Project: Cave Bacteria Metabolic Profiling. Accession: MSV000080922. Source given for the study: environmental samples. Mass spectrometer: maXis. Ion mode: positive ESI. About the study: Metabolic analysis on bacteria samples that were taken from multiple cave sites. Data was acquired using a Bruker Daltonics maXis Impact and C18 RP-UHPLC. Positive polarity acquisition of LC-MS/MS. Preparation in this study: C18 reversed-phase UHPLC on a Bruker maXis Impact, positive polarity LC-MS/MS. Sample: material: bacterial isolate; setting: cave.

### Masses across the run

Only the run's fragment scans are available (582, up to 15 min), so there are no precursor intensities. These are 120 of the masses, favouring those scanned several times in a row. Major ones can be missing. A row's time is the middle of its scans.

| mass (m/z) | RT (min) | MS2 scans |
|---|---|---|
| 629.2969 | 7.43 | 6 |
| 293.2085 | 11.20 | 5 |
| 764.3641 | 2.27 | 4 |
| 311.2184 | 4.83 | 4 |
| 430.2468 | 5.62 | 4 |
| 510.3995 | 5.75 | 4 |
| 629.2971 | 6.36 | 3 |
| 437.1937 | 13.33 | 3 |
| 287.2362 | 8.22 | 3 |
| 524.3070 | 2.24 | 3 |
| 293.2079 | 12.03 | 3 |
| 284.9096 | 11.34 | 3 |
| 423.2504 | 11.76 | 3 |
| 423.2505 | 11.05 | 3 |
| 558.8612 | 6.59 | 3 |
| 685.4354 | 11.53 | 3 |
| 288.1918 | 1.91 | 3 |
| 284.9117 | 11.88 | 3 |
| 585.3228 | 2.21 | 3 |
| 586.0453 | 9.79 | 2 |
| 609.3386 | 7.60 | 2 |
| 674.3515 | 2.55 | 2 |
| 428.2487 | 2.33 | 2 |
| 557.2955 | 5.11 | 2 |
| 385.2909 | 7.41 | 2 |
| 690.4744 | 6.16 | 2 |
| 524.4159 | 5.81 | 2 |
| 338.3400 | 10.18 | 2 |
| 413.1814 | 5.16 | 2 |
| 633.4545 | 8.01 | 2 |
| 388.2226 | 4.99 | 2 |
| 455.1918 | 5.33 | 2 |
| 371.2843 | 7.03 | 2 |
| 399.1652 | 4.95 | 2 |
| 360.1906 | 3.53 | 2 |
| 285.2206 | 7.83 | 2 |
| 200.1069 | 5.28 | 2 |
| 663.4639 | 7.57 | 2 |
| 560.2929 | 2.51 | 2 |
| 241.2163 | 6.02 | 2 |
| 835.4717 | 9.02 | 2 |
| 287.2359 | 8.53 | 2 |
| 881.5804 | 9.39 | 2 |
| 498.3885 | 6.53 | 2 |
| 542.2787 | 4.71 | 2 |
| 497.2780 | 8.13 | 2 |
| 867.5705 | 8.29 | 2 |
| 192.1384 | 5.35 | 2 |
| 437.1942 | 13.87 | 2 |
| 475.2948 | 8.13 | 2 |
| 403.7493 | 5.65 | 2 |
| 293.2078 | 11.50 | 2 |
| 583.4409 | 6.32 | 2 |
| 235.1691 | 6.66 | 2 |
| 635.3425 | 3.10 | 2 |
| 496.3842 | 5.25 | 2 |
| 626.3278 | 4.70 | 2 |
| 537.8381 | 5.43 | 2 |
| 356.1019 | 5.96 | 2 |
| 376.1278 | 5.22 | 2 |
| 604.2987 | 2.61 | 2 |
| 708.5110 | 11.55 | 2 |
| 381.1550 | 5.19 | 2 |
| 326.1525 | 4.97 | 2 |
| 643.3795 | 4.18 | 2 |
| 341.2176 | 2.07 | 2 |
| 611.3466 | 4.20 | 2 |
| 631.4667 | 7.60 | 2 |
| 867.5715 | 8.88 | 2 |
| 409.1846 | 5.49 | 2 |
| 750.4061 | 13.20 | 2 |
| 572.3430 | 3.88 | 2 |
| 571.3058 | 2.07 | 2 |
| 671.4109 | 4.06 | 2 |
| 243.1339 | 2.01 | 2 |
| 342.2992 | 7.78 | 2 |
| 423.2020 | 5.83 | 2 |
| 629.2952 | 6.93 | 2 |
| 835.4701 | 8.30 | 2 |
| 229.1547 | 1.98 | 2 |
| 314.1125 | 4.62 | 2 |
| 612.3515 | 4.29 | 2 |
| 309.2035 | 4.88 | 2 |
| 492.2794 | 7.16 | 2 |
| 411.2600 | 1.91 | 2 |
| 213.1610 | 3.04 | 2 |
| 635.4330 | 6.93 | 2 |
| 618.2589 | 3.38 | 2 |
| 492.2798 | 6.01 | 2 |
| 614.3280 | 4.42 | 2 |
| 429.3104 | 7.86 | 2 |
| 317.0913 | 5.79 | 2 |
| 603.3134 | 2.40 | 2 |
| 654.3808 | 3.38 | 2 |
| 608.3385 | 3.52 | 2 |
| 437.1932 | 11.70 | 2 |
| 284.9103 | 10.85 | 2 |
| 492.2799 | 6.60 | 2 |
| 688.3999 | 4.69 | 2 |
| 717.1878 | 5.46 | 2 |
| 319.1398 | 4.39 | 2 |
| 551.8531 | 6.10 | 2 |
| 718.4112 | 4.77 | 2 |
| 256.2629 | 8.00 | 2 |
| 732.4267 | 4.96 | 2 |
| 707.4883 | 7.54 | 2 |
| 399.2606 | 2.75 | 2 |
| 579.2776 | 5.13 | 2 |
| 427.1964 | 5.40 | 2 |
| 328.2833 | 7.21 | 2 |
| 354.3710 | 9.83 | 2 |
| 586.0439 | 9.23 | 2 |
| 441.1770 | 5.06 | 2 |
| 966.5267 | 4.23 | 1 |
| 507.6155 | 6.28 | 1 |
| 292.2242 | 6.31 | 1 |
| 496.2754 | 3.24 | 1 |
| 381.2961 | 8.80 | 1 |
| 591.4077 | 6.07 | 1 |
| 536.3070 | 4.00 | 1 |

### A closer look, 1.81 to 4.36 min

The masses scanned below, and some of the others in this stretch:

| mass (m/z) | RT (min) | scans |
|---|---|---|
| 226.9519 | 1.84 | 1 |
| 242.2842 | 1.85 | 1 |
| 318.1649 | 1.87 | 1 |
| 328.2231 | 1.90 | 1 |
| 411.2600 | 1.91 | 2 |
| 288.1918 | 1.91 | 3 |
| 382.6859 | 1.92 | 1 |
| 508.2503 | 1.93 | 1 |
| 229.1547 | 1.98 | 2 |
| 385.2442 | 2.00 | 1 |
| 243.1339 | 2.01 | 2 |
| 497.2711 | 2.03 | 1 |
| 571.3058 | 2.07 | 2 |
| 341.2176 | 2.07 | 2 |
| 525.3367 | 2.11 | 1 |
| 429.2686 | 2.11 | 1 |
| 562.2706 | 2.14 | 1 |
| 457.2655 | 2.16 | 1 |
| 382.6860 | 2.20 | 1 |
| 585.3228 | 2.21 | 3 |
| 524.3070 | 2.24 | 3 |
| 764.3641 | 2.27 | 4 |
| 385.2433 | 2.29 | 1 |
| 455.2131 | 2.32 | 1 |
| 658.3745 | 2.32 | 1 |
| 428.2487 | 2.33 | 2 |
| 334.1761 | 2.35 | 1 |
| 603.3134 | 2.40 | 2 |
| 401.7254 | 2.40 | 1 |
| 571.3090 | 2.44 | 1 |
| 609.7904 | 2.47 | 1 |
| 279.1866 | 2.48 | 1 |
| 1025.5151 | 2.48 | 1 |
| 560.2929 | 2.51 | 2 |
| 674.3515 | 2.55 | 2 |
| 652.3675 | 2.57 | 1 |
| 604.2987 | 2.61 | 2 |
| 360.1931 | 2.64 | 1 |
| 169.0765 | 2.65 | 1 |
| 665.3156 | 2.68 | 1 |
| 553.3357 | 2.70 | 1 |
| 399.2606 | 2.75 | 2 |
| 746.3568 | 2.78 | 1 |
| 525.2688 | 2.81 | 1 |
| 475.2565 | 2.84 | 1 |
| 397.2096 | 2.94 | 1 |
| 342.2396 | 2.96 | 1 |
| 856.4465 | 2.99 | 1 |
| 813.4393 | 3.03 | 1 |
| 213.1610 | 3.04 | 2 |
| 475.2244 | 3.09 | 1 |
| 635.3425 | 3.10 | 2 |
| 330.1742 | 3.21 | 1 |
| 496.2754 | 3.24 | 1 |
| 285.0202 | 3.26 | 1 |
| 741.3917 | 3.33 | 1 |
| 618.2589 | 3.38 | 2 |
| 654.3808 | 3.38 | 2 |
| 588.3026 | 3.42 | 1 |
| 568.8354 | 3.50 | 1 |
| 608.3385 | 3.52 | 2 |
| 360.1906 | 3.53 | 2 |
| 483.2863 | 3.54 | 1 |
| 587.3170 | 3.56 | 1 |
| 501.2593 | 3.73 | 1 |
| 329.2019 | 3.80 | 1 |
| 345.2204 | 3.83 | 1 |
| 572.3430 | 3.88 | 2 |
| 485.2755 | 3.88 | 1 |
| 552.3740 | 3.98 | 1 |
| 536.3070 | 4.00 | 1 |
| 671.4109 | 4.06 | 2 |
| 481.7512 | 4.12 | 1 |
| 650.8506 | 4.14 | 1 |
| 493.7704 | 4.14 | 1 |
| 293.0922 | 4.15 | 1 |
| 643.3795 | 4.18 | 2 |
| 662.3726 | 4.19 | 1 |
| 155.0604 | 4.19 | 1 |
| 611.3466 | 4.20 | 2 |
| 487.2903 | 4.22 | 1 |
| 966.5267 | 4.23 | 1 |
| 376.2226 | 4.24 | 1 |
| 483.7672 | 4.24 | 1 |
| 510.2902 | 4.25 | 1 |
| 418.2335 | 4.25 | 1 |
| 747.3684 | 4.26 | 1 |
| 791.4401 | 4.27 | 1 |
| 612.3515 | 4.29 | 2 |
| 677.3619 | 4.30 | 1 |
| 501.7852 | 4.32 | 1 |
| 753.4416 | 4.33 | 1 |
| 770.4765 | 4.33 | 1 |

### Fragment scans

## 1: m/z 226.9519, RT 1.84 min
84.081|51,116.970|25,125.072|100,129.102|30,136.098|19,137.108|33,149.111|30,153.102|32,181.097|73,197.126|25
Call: Likely salt cluster ion. A better scan would help confirm this. (p = 0.73)

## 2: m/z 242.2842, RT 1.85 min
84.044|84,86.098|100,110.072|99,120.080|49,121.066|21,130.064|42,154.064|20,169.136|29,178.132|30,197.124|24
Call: Tentative composition C16H36N+. Some main peaks are unassigned, so the spectrum may be mixed.

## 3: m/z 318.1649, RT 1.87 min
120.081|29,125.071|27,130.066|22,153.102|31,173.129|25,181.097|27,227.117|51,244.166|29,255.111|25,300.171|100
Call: Neutral losses: C2H2O3 to 244.166.

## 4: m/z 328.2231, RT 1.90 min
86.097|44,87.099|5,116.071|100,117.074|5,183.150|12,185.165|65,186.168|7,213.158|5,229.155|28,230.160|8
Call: Ion C16H30N3O4+, likely [M+H]+ of C16H29N3O4; structure open. (p = 0.96). Likely class: Carboxylic acids and derivatives.
Assigned peaks: 86.097: C5H12N+; 116.071: C5H10NO2+; 183.150: C10H19N2O+; 185.165: C10H21N2O+; 213.158: C11H21N2O2+; 229.155: C11H21N2O3+
Structure candidates for C16H29N3O4 [M+H]+, most likely first: Val-Leu-Pro, CC(C)CC(NC(=O)C(N)C(C)C)C(=O)N1CCCC1C(=O)O: 29%; Val-Ile-Pro, CCC(C)C(NC(=O)C(N)C(C)C)C(=O)N1CCCC1C(=O)O: 14%; Ile-Val-Pro, CCC(C)C(N)C(=O)NC(C(=O)N1CCCC1C(=O)O)C(C)C: 6%; Leu-Val-Pro, CC(C)CC(N)C(=O)NC(C(=O)N1CCCC1C(=O)O)C(C)C: 5%; something else: 46%

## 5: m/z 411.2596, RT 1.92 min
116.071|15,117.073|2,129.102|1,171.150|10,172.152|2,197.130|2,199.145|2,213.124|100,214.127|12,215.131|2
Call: Likely CC(C)C(N)C(=O)NC(C(=O)N1CCCC1C(=O)N1CCCC1C(=O)O)C(C)C or a close isomer (C20H34N4O5, [M+H]+). (p = 0.78). Likely class: Polypeptides.
Assigned peaks: 116.071: C5H10NO2+; 171.150: C9H19N2O+; 213.124: C10H17N2O3+

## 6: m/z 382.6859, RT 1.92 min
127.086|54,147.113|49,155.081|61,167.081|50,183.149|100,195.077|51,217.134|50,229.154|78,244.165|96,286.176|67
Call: No confident match or formula.

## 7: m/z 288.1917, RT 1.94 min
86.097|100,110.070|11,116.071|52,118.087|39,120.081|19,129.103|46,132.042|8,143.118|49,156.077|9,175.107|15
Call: Ion C13H26N3O4+, likely [M+H]+ of C13H25N3O4; structure open. A better scan would help confirm this. (p = 0.76).
Assigned peaks: 86.097: C5H12N+; 110.070: C5H8N3+; 116.071: C5H10NO2+; 118.087: C5H12NO2+; 120.081: C8H10N+; 129.103: C6H13N2O+; 143.118: C7H15N2O+; 156.077: C6H10N3O2+; 175.107: C7H15N2O3+
Structure candidates for C13H25N3O4 [M+H]+, most likely first: Leu-Gly-Val, CC(C)CC(N)C(=O)NCC(=O)NC(C(=O)O)C(C)C: 14%; Gly-Ile-Val, CCC(C)C(NC(=O)CN)C(=O)NC(C(=O)O)C(C)C: 11%; Gly-Leu-Val, CC(C)CC(NC(=O)CN)C(=O)NC(C(=O)O)C(C)C: 9%; Ile-Gly-Val, CCC(C)C(N)C(=O)NCC(=O)NC(C(=O)O)C(C)C: 4%; something else: 62%

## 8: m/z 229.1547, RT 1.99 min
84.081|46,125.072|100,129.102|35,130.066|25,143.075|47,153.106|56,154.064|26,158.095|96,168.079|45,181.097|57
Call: Tentative composition C11H21N2O3+. A better scan would help confirm this. (p = 0.76).
Assigned peaks: 84.081: C5H10N+; 125.072: C6H9N2O+; 129.102: C6H13N2O+; 130.066: C9H8N+; 158.095: C11H12N+; 181.097: C9H13N2O2+

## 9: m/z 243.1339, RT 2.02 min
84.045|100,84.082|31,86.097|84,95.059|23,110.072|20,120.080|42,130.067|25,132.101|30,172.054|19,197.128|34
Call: Tentative composition C11H19N2O4+. (p = 0.82). Likely class: Carboxylic acids and derivatives.
Assigned peaks: 84.045: C4H6NO+; 84.082: C5H10N+; 86.097: C5H12N+; 95.059: C5H7N2+; 120.080: C8H10N+; 130.067: C9H8N+; 132.101: C6H14NO2+; 197.128: C10H17N2O2+

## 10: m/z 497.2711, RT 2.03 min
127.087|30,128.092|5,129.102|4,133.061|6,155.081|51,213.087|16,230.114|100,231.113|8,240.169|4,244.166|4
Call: [M+H]+ of C22H36N6O7; a weak lead is CCC(C)C(NC(=O)C1CCCN1C(=O)CN)C(=O)N1CCCC1C(=O)NC(CC(N)=O)C(=O)O or something close to it. (p = 0.52). Likely class: Polypeptides.
Assigned peaks: 127.087: C6H11N2O+; 133.061: C4H9N2O3+; 155.081: C7H11N2O2+; 230.114: C9H16N3O4+; 231.113: C13H15N2O2+

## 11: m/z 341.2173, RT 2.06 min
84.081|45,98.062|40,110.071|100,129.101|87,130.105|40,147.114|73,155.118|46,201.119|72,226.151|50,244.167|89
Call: Fragments with one fitting formula: 98.062 C5H8NO+, 84.081 C5H10N+. Commonly read as 84.081 (lysine or pipecolate immonium), though other structures fit.

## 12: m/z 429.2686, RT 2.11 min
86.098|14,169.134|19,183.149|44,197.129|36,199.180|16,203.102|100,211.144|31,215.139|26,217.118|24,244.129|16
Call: Tentative composition C20H37N4O6+. (p = 0.77). Likely class: Polypeptides.
Assigned peaks: 86.098: C5H12N+; 169.134: C9H17N2O+; 183.149: C10H19N2O+; 197.129: C10H17N2O2+; 199.180: C11H23N2O+; 203.102: C8H15N2O4+; 211.144: C11H19N2O2+; 215.139: C10H19N2O3+; 217.118: C9H17N2O4+; 244.129: C10H18N3O4+

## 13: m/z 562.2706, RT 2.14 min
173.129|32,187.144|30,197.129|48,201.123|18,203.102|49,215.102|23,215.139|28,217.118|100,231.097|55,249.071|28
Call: Ion C23H40N5O11+, likely [M+H]+ of C23H39N5O11; structure open. A better scan would help confirm this. (p = 0.90).
Assigned peaks: 173.129: C8H17N2O2+; 187.144: C9H19N2O2+; 197.129: C10H17N2O2+; 201.123: C9H17N2O3+; 203.102: C8H15N2O4+; 215.102: C9H15N2O4+; 215.139: C10H19N2O3+; 217.118: C9H17N2O4+; 231.097: C9H15N2O5+

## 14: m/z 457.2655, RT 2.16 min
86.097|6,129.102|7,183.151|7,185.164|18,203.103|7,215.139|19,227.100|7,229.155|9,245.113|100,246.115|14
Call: Ion C21H37N4O7+, likely [M+H]+ of C21H36N4O7; structure open. (p = 0.80).
Assigned peaks: 86.097: C5H12N+; 129.102: C6H13N2O+; 183.151: C10H19N2O+; 185.164: C10H21N2O+; 203.103: C8H15N2O4+; 215.139: C10H19N2O3+; 229.155: C11H21N2O3+; 245.113: C10H17N2O5+

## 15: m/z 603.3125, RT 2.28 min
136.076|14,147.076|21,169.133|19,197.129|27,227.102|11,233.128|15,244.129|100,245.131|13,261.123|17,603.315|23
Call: Likely CC(C)C(N)C(=O)N1CCCC1C(=O)NC(Cc1ccc(O)cc1)C(=O)N1CCCC1C(=O)NC(CCC(N)=O)C(=O)O or a close isomer (C29H42N6O8, [M+H]+). (p = 0.75). Likely class: Polypeptides.
Assigned peaks: 136.076: C8H10NO+; 147.076: C5H11N2O3+; 169.133: C9H17N2O+; 197.129: C10H17N2O2+; 233.128: C13H17N2O2+; 244.129: C10H18N3O4+; 261.123: C14H17N2O3+; 603.315: C29H43N6O8+ precursor

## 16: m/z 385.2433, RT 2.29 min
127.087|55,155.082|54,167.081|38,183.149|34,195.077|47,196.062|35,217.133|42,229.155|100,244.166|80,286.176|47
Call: Ion C18H33N4O5+, likely [M+H]+ of C18H32N4O5; structure open. (p = 0.92). Likely class: Polypeptides. A better scan would help confirm this.
Assigned peaks: 127.087: C6H11N2O+; 155.082: C7H11N2O2+; 167.081: C8H11N2O2+; 183.149: C10H19N2O+; 195.077: C9H11N2O3+; 196.062: C9H10NO4+; 229.155: C11H21N2O3+; 244.166: C11H22N3O3+; 286.176: C13H24N3O4+
Structure candidates for C18H32N4O5 [M+H]+, most likely first: CC(N)C(=O)N1CCCC1C(=O)NC(C(=O)NC(C(=O)O)C(C)C)C(C)C (in silico): 15%; something else: 85%

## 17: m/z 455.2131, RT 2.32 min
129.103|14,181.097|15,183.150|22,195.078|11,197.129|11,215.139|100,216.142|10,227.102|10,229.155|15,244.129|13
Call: Ion C20H31N4O8+, likely [M+H]+ of C20H30N4O8; structure open. (p = 0.88).
Assigned peaks: 129.103: C6H13N2O+; 181.097: C9H13N2O2+; 183.150: C10H19N2O+; 195.078: C9H11N2O3+; 197.129: C10H17N2O2+; 215.139: C10H19N2O3+; 227.102: C10H15N2O4+; 229.155: C11H21N2O3+; 244.129: C10H18N3O4+
Structure candidates for C20H30N4O8 [M+H]+, most likely first: CC(C)C(NC(=O)C1CCCN1C(=O)C(CCC(=O)O)NC(=O)C1CCC(=O)N1)C(=O)O (in silico): 16%; something else: 84%

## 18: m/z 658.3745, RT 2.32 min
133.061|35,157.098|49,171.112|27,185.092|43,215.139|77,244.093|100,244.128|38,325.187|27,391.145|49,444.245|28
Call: Ion C29H52N7O10+, likely [M+H]+ of C29H51N7O10; structure open. A better scan would help confirm this. (p = 0.75).
Assigned peaks: 133.061: C4H9N2O3+; 157.098: C7H13N2O2+; 171.112: C8H15N2O2+; 185.092: C8H13N2O3+; 215.139: C10H19N2O3+; 391.145: C14H23N4O9+

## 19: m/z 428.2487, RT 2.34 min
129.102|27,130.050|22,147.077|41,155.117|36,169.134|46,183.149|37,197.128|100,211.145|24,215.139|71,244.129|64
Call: Ion C19H34N5O6+, likely [M+H]+ of C19H33N5O6; structure open. A better scan would help confirm this. (p = 0.74).
Assigned peaks: 129.102: C6H13N2O+; 130.050: C5H8NO3+; 147.077: C5H11N2O3+; 155.117: C8H15N2O+; 169.134: C9H17N2O+; 183.149: C10H19N2O+; 197.128: C10H17N2O2+; 211.145: C11H19N2O2+; 215.139: C10H19N2O3+; 244.129: C10H18N3O4+

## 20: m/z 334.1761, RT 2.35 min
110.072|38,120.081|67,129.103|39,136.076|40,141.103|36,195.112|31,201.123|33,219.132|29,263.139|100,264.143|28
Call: Tentative composition C17H24N3O4+. (p = 0.51).
Assigned peaks: 110.072: C5H8N3+; 120.081: C8H10N+; 129.103: C6H13N2O+; 136.076: C8H10NO+; 141.103: C7H13N2O+; 195.112: C10H15N2O2+; 201.123: C9H17N2O3+; 219.132: C9H19N2O4+; 263.139: C14H19N2O3+

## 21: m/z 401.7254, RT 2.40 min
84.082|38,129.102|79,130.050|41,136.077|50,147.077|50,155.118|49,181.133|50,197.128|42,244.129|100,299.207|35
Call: Fragments with one fitting formula: 84.082 C5H10N+. Commonly read as 84.082 (lysine or pipecolate immonium), though other structures fit.

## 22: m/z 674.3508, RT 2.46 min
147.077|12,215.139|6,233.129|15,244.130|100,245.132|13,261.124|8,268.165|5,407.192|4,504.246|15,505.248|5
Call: [M+H]+ of C32H47N7O9; a weak lead is CC(N)C(=O)NC(C(=O)N1CCCC1C(=O)NC(Cc1ccc(O)cc1)C(=O)N1CCCC1C(=O)NC(CCC(N)=O)C(=O)O)C(C)C or something close to it. (p = 0.51).
Assigned peaks: 147.077: C5H11N2O3+; 215.139: C10H19N2O3+; 233.129: C13H17N2O2+; 261.124: C14H17N2O3+; 268.165: C13H22N3O3+

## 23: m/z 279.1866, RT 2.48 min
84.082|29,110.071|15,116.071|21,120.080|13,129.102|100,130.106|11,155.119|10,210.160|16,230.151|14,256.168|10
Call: Fragments with one fitting formula: 116.071 C5H10NO2+, 84.082 C5H10N+. Commonly read as 84.082 (lysine or pipecolate immonium), though other structures fit.

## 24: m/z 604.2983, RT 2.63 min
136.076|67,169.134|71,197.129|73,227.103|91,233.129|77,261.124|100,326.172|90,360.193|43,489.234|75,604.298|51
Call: Likely beta-casochemotide-1, CC(C)C(NC(=O)C1CCCN1C(=O)C(N)Cc1ccc(O)cc1)C(=O)NC(CCC(=O)O)C(=O)N1CCCC1C(=O)O or a close isomer (C29H41N5O9, [M+H]+). (p = 0.74). Likely class: Polypeptides.
Assigned peaks: 136.076: C8H10NO+; 169.134: C9H17N2O+; 197.129: C10H17N2O2+; 227.103: C10H15N2O4+; 233.129: C13H17N2O2+; 261.124: C14H17N2O3+; 489.234: C24H33N4O7+; 604.298: C29H42N5O9+ precursor

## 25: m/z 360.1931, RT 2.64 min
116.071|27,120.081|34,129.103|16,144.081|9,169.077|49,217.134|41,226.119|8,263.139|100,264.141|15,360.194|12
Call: [M+H]+ of C19H25N3O4; a weak lead is Pro-Phe-Pro, O=C(NC(Cc1ccccc1)C(=O)N1CCCC1C(=O)O)C1CCCN1 or something close to it. (p = 0.51).
Assigned peaks: 116.071: C5H10NO2+; 120.081: C8H10N+; 129.103: C6H13N2O+; 144.081: C10H10N+; 169.077: C11H9N2+; 217.134: C13H17N2O+; 226.119: C10H16N3O3+; 263.139: C14H19N2O3+; 360.194: C19H26N3O4+ precursor
Structure candidates for C19H25N3O4 [M+H]+, most likely first: Pro-Phe-Pro, O=C(NC(Cc1ccccc1)C(=O)N1CCCC1C(=O)O)C1CCCN1: 37%; Phe-Pro-Pro, NC(Cc1ccccc1)C(=O)N1CCCC1C(=O)N1CCCC1C(=O)O: 7%; Pro-Pro-Phe, O=C(O)C(Cc1ccccc1)NC(=O)C1CCCN1C(=O)C1CCCN1: 3%; something else: 53%

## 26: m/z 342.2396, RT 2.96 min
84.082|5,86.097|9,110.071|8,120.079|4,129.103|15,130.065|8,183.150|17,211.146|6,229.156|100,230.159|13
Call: Likely diprotin A, CCC(C)C(N)C(=O)N1CCCC1C(=O)NC(C(=O)O)C(C)CC or a close isomer (C17H31N3O4, [M+H]+). (p = 0.82).
Assigned peaks: 84.082: C5H10N+; 86.097: C5H12N+; 110.071: C5H8N3+; 120.079: C8H10N+; 129.103: C6H13N2O+; 130.065: C9H8N+; 183.150: C10H19N2O+; 229.156: C11H21N2O3+
Structure candidates for C17H31N3O4 [M+H]+, most likely first: diprotin A, CCC(C)C(N)C(=O)N1CCCC1C(=O)NC(C(=O)O)C(C)CC: 27%; Leu-Pro-Ile, CCC(C)C(NC(=O)C1CCCN1C(=O)C(N)CC(C)C)C(=O)O: 5%; Ile-Pro-Leu, CCC(C)C(N)C(=O)N1CCCC1C(=O)NC(CC(C)C)C(=O)O: 4%; something else: 64%

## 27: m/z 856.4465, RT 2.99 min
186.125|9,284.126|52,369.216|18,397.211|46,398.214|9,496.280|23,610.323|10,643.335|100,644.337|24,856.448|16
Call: Tentative composition C37H62N9O14+. A better scan would help confirm this. (p = 0.75).
Assigned peaks: 186.125: C8H16N3O2+; 856.448: C37H62N9O14+ precursor

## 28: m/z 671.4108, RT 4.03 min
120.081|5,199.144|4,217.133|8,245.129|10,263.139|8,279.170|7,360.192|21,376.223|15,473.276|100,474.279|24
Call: [M+H]+ of C35H54N6O7; a weak lead is CC(C)CC(NC(=O)C(Cc1ccccc1)NC(=O)C1CCCN1C(=O)C1CCCN1C(=O)C(NC(=O)C(N)C(C)C)C(C)C)C(=O)O or something close to it. (p = 0.58). Likely class: Polypeptides.
Assigned peaks: 120.081: C8H10N+; 199.144: C10H19N2O2+; 217.133: C13H17N2O+; 245.129: C14H17N2O2+; 263.139: C14H19N2O3+

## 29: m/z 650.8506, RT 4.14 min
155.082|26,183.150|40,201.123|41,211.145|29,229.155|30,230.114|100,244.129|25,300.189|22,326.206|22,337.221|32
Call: No annotation.

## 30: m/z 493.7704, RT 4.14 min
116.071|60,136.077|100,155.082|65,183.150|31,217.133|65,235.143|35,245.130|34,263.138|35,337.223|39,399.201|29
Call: Fragments with one fitting formula: 116.071 C5H10NO2+.

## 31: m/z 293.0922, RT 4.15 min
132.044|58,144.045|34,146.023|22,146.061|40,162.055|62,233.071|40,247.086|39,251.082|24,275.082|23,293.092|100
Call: Ion C17H13N2O3+, likely [M+H]+ of C17H12N2O3; structure open. (p = 0.87).
Assigned peaks: 132.044: C8H6NO+; 144.045: C9H6NO+; 146.061: C9H8NO+; 162.055: C9H8NO2+; 233.071: C15H9N2O+; 247.086: C16H11N2O+; 251.082: C15H11N2O2+; 275.082: C17H11N2O2+; 293.092: C17H13N2O3+ precursor
Structure candidates, most likely first: O=C1CC2(O)c3ccccc3N3C(=O)c4ccccc4N1C32 as [M+H]+: 18%; 2-[(2,5-dioxo-1-phenylpyrrolidin-3-yl)amino]benzoic acid, O=C(O)c1ccccc1NC1CC(=O)N(c2ccccc2)C1=O as [M+H-H2O]+: 7%; 3-(1,2-benzoxazol-3-yl)-1-phenylpyrrolidine-2,5-dione, O=C1CC(c2noc3ccccc23)C(=O)N1c1ccccc1 as [M+H]+: 4%; something else: 71%

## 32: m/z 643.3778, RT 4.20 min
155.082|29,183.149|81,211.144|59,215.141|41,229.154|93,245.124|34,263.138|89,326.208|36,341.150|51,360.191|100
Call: Ion C33H51N6O7+, likely [M+H]+ of C33H50N6O7; structure open. A better scan would help confirm this. (p = 0.82).
Assigned peaks: 155.082: C7H11N2O2+; 183.149: C10H19N2O+; 211.144: C11H19N2O2+; 229.154: C11H21N2O3+; 245.124: C9H17N4O4+; 326.208: C16H28N3O4+

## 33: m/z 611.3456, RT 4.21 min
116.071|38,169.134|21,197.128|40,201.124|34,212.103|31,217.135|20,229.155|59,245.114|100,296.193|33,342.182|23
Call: Fragments with one fitting formula: 116.071 C5H10NO2+.

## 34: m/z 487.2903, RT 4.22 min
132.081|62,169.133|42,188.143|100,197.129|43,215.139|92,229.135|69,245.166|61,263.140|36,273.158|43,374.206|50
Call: Ion C26H39N4O5+, likely [M+H]+ of C26H38N4O5; structure open. A better scan would help confirm this. (p = 0.73).
Assigned peaks: 132.081: C9H10N+; 169.133: C9H17N2O+; 188.143: C13H18N+; 197.129: C10H17N2O2+; 215.139: C10H19N2O3+; 229.135: C14H17N2O+; 245.166: C15H21N2O+; 263.140: C14H19N2O3+; 374.206: C20H28N3O4+

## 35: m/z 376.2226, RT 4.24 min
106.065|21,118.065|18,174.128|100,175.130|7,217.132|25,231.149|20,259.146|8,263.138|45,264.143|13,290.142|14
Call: Tentative composition C20H30N3O4+. (p = 0.86). Likely class: Carboxylic acids and derivatives. A better scan would help confirm this.
Assigned peaks: 106.065: C7H8N+; 118.065: C8H8N+; 174.128: C12H16N+; 217.132: C13H17N2O+; 231.149: C14H19N2O+; 259.146: C15H19N2O2+; 263.138: C14H19N2O3+

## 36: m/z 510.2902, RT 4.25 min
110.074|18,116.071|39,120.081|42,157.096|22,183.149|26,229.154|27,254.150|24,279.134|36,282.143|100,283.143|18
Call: Fragments with one fitting formula: 116.071 C5H10NO2+.

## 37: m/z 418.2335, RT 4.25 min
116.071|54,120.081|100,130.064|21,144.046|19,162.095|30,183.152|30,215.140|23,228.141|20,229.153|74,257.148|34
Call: Fragments with one fitting formula: 116.071 C5H10NO2+.

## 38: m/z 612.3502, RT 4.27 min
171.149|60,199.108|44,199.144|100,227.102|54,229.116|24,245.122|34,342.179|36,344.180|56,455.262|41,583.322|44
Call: No confident match or formula.

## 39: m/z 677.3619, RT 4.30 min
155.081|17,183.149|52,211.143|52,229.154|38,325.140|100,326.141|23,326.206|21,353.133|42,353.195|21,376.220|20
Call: Ion C36H49N6O7+, likely [M+H]+ of C36H48N6O7; structure open. (p = 0.90). Likely class: Polypeptides. A better scan would help confirm this.
Assigned peaks: 155.081: C7H11N2O2+; 183.149: C10H19N2O+; 229.154: C11H21N2O3+

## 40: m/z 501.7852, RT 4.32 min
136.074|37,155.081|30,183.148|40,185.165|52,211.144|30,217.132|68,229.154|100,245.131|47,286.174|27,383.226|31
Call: Unknown.

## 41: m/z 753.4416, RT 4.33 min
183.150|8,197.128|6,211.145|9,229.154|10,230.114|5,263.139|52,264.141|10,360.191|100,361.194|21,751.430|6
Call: Unassigned.

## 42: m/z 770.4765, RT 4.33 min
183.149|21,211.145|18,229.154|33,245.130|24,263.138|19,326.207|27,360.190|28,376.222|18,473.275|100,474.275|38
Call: Ion C40H64N7O8+, likely [M+H]+ of C40H63N7O8; structure open. (p = 0.85). Likely class: Polypeptides. A better scan would help confirm this.
Assigned peaks: 183.149: C10H19N2O+; 211.145: C11H19N2O2+; 229.154: C11H21N2O3+; 245.130: C14H17N2O2+
Structure candidates for C40H63N7O8 [M+H]+, most likely first: CC(C)CC(NC(=O)C(Cc1ccccc1)NC(=O)C1CCCN1C(=O)C1CCCN1C(=O)C(NC(=O)C(NC(=O)C(N)C(C)C)C(C)C)C(C)C)C(=O)O (in silico): 13%; something else: 87%

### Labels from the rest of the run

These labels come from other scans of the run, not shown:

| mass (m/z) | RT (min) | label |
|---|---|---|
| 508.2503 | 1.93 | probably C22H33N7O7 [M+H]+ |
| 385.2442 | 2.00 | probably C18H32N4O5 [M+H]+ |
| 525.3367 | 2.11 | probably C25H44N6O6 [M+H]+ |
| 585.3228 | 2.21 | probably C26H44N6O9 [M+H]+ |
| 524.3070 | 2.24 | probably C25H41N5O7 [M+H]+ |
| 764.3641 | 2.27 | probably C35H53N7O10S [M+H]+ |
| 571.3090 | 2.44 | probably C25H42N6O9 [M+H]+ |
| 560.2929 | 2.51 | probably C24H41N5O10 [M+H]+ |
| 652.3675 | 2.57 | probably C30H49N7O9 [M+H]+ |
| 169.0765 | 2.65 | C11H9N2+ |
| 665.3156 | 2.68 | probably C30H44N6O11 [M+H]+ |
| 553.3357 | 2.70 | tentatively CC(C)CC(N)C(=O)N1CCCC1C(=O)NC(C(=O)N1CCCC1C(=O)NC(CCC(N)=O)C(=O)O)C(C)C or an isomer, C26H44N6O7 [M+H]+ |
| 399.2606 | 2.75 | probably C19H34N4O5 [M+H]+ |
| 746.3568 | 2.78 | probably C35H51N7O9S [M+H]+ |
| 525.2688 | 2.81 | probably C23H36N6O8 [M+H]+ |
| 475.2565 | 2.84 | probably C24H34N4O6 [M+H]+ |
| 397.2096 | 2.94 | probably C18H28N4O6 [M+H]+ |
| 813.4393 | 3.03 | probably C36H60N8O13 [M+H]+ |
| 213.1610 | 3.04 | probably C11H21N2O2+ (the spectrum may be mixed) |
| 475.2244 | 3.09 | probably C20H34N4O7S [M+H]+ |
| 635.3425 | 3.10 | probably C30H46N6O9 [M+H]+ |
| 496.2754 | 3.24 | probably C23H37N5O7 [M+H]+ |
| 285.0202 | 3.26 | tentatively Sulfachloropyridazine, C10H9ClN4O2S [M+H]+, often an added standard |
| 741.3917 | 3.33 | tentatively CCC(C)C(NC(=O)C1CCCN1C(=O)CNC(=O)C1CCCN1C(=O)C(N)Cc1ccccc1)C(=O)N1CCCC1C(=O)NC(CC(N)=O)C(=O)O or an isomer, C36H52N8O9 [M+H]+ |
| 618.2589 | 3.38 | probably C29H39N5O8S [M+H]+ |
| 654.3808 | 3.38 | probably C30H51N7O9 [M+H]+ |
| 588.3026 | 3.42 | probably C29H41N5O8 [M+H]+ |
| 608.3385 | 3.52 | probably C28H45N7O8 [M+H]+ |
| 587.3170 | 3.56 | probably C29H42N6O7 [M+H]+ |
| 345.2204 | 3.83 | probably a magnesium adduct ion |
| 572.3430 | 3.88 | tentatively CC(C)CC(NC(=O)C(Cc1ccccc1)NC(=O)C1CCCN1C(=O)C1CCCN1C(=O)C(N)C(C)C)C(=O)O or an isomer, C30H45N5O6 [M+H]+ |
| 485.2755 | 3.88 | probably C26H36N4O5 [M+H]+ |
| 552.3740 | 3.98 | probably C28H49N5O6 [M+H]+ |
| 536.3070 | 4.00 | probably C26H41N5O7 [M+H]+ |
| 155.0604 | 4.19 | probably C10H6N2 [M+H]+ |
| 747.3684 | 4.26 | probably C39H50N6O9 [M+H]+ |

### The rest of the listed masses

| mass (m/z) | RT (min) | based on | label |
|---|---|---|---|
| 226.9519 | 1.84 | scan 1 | probably a salt cluster ion |
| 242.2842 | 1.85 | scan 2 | tentatively C16H36N+ (the spectrum may be mixed) |
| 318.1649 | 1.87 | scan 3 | unassigned |
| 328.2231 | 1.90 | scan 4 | probably C16H29N3O4 [M+H]+ |
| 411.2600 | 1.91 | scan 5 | likely CC(C)C(N)C(=O)NC(C(=O)N1CCCC1C(=O)N1CCCC1C(=O)O)C(C)C or an isomer, C20H34N4O5 [M+H]+ |
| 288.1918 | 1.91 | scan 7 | probably C13H25N3O4 [M+H]+ |
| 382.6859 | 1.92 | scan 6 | unassigned |
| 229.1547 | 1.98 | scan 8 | tentatively C11H21N2O3+ |
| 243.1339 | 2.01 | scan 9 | tentatively C11H19N2O4+ |
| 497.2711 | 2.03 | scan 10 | tentatively CCC(C)C(NC(=O)C1CCCN1C(=O)CN)C(=O)N1CCCC1C(=O)NC(CC(N)=O)C(=O)O or an isomer, C22H36N6O7 [M+H]+ |
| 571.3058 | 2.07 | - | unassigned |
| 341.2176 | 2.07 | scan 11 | unassigned |
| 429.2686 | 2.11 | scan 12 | tentatively C20H37N4O6+ |
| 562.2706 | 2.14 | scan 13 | probably C23H39N5O11 [M+H]+ |
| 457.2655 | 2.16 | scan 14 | probably C21H36N4O7 [M+H]+ |
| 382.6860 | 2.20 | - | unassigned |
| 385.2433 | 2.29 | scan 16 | probably C18H32N4O5 [M+H]+ |
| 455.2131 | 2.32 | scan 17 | probably C20H30N4O8 [M+H]+ |
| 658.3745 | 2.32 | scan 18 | probably C29H51N7O10 [M+H]+ |
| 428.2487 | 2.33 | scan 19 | probably C19H33N5O6 [M+H]+ |
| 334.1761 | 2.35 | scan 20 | tentatively C17H24N3O4+ |
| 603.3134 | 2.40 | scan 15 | likely CC(C)C(N)C(=O)N1CCCC1C(=O)NC(Cc1ccc(O)cc1)C(=O)N1CCCC1C(=O)NC(CCC(N)=O)C(=O)O or an isomer, C29H42N6O8 [M+H]+ |
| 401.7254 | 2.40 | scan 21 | unassigned |
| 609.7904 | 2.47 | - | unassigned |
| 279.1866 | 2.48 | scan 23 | unassigned |
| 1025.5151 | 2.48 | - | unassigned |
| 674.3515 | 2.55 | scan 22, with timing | tentatively CC(N)C(=O)NC(C(=O)N1CCCC1C(=O)NC(Cc1ccc(O)cc1)C(=O)N1CCCC1C(=O)NC(CCC(N)=O)C(=O)O)C(C)C or an isomer, C32H47N7O9 [M+H]+, though it may just be [M+Na]+ of the molecule that gives 652.3675 (C30H49N7O9) |
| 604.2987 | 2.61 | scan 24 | likely beta-casochemotide-1 or an isomer, C29H41N5O9 [M+H]+ |
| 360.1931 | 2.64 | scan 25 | tentatively Pro-Phe-Pro or an isomer, C19H25N3O4 [M+H]+ |
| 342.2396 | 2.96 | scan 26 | likely diprotin A or an isomer, C17H31N3O4 [M+H]+ |
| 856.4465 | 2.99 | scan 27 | tentatively C37H62N9O14+ |
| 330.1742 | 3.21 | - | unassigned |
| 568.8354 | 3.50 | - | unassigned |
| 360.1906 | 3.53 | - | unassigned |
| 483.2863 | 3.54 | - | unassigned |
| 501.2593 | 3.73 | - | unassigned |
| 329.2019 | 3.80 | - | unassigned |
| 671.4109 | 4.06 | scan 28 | tentatively CC(C)CC(NC(=O)C(Cc1ccccc1)NC(=O)C1CCCN1C(=O)C1CCCN1C(=O)C(NC(=O)C(N)C(C)C)C(C)C)C(=O)O or an isomer, C35H54N6O7 [M+H]+ |
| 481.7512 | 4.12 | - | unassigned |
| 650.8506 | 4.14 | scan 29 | unassigned |
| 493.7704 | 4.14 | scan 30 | unassigned |
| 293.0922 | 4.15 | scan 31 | probably C17H12N2O3 [M+H]+ |
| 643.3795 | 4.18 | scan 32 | probably C33H50N6O7 [M+H]+ |
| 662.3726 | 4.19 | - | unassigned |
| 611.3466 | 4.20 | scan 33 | unassigned |
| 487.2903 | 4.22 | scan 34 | probably C26H38N4O5 [M+H]+ |
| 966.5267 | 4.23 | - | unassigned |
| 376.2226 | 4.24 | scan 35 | tentatively C20H30N3O4+ |
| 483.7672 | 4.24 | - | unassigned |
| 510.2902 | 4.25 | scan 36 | unassigned |
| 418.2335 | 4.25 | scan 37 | unassigned |
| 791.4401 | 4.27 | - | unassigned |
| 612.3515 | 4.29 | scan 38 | unassigned |
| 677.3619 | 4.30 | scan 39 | probably C36H48N6O7 [M+H]+ |
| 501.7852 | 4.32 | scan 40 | unassigned |
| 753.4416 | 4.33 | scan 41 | unassigned |
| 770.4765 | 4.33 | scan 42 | probably C40H63N7O8 [M+H]+ |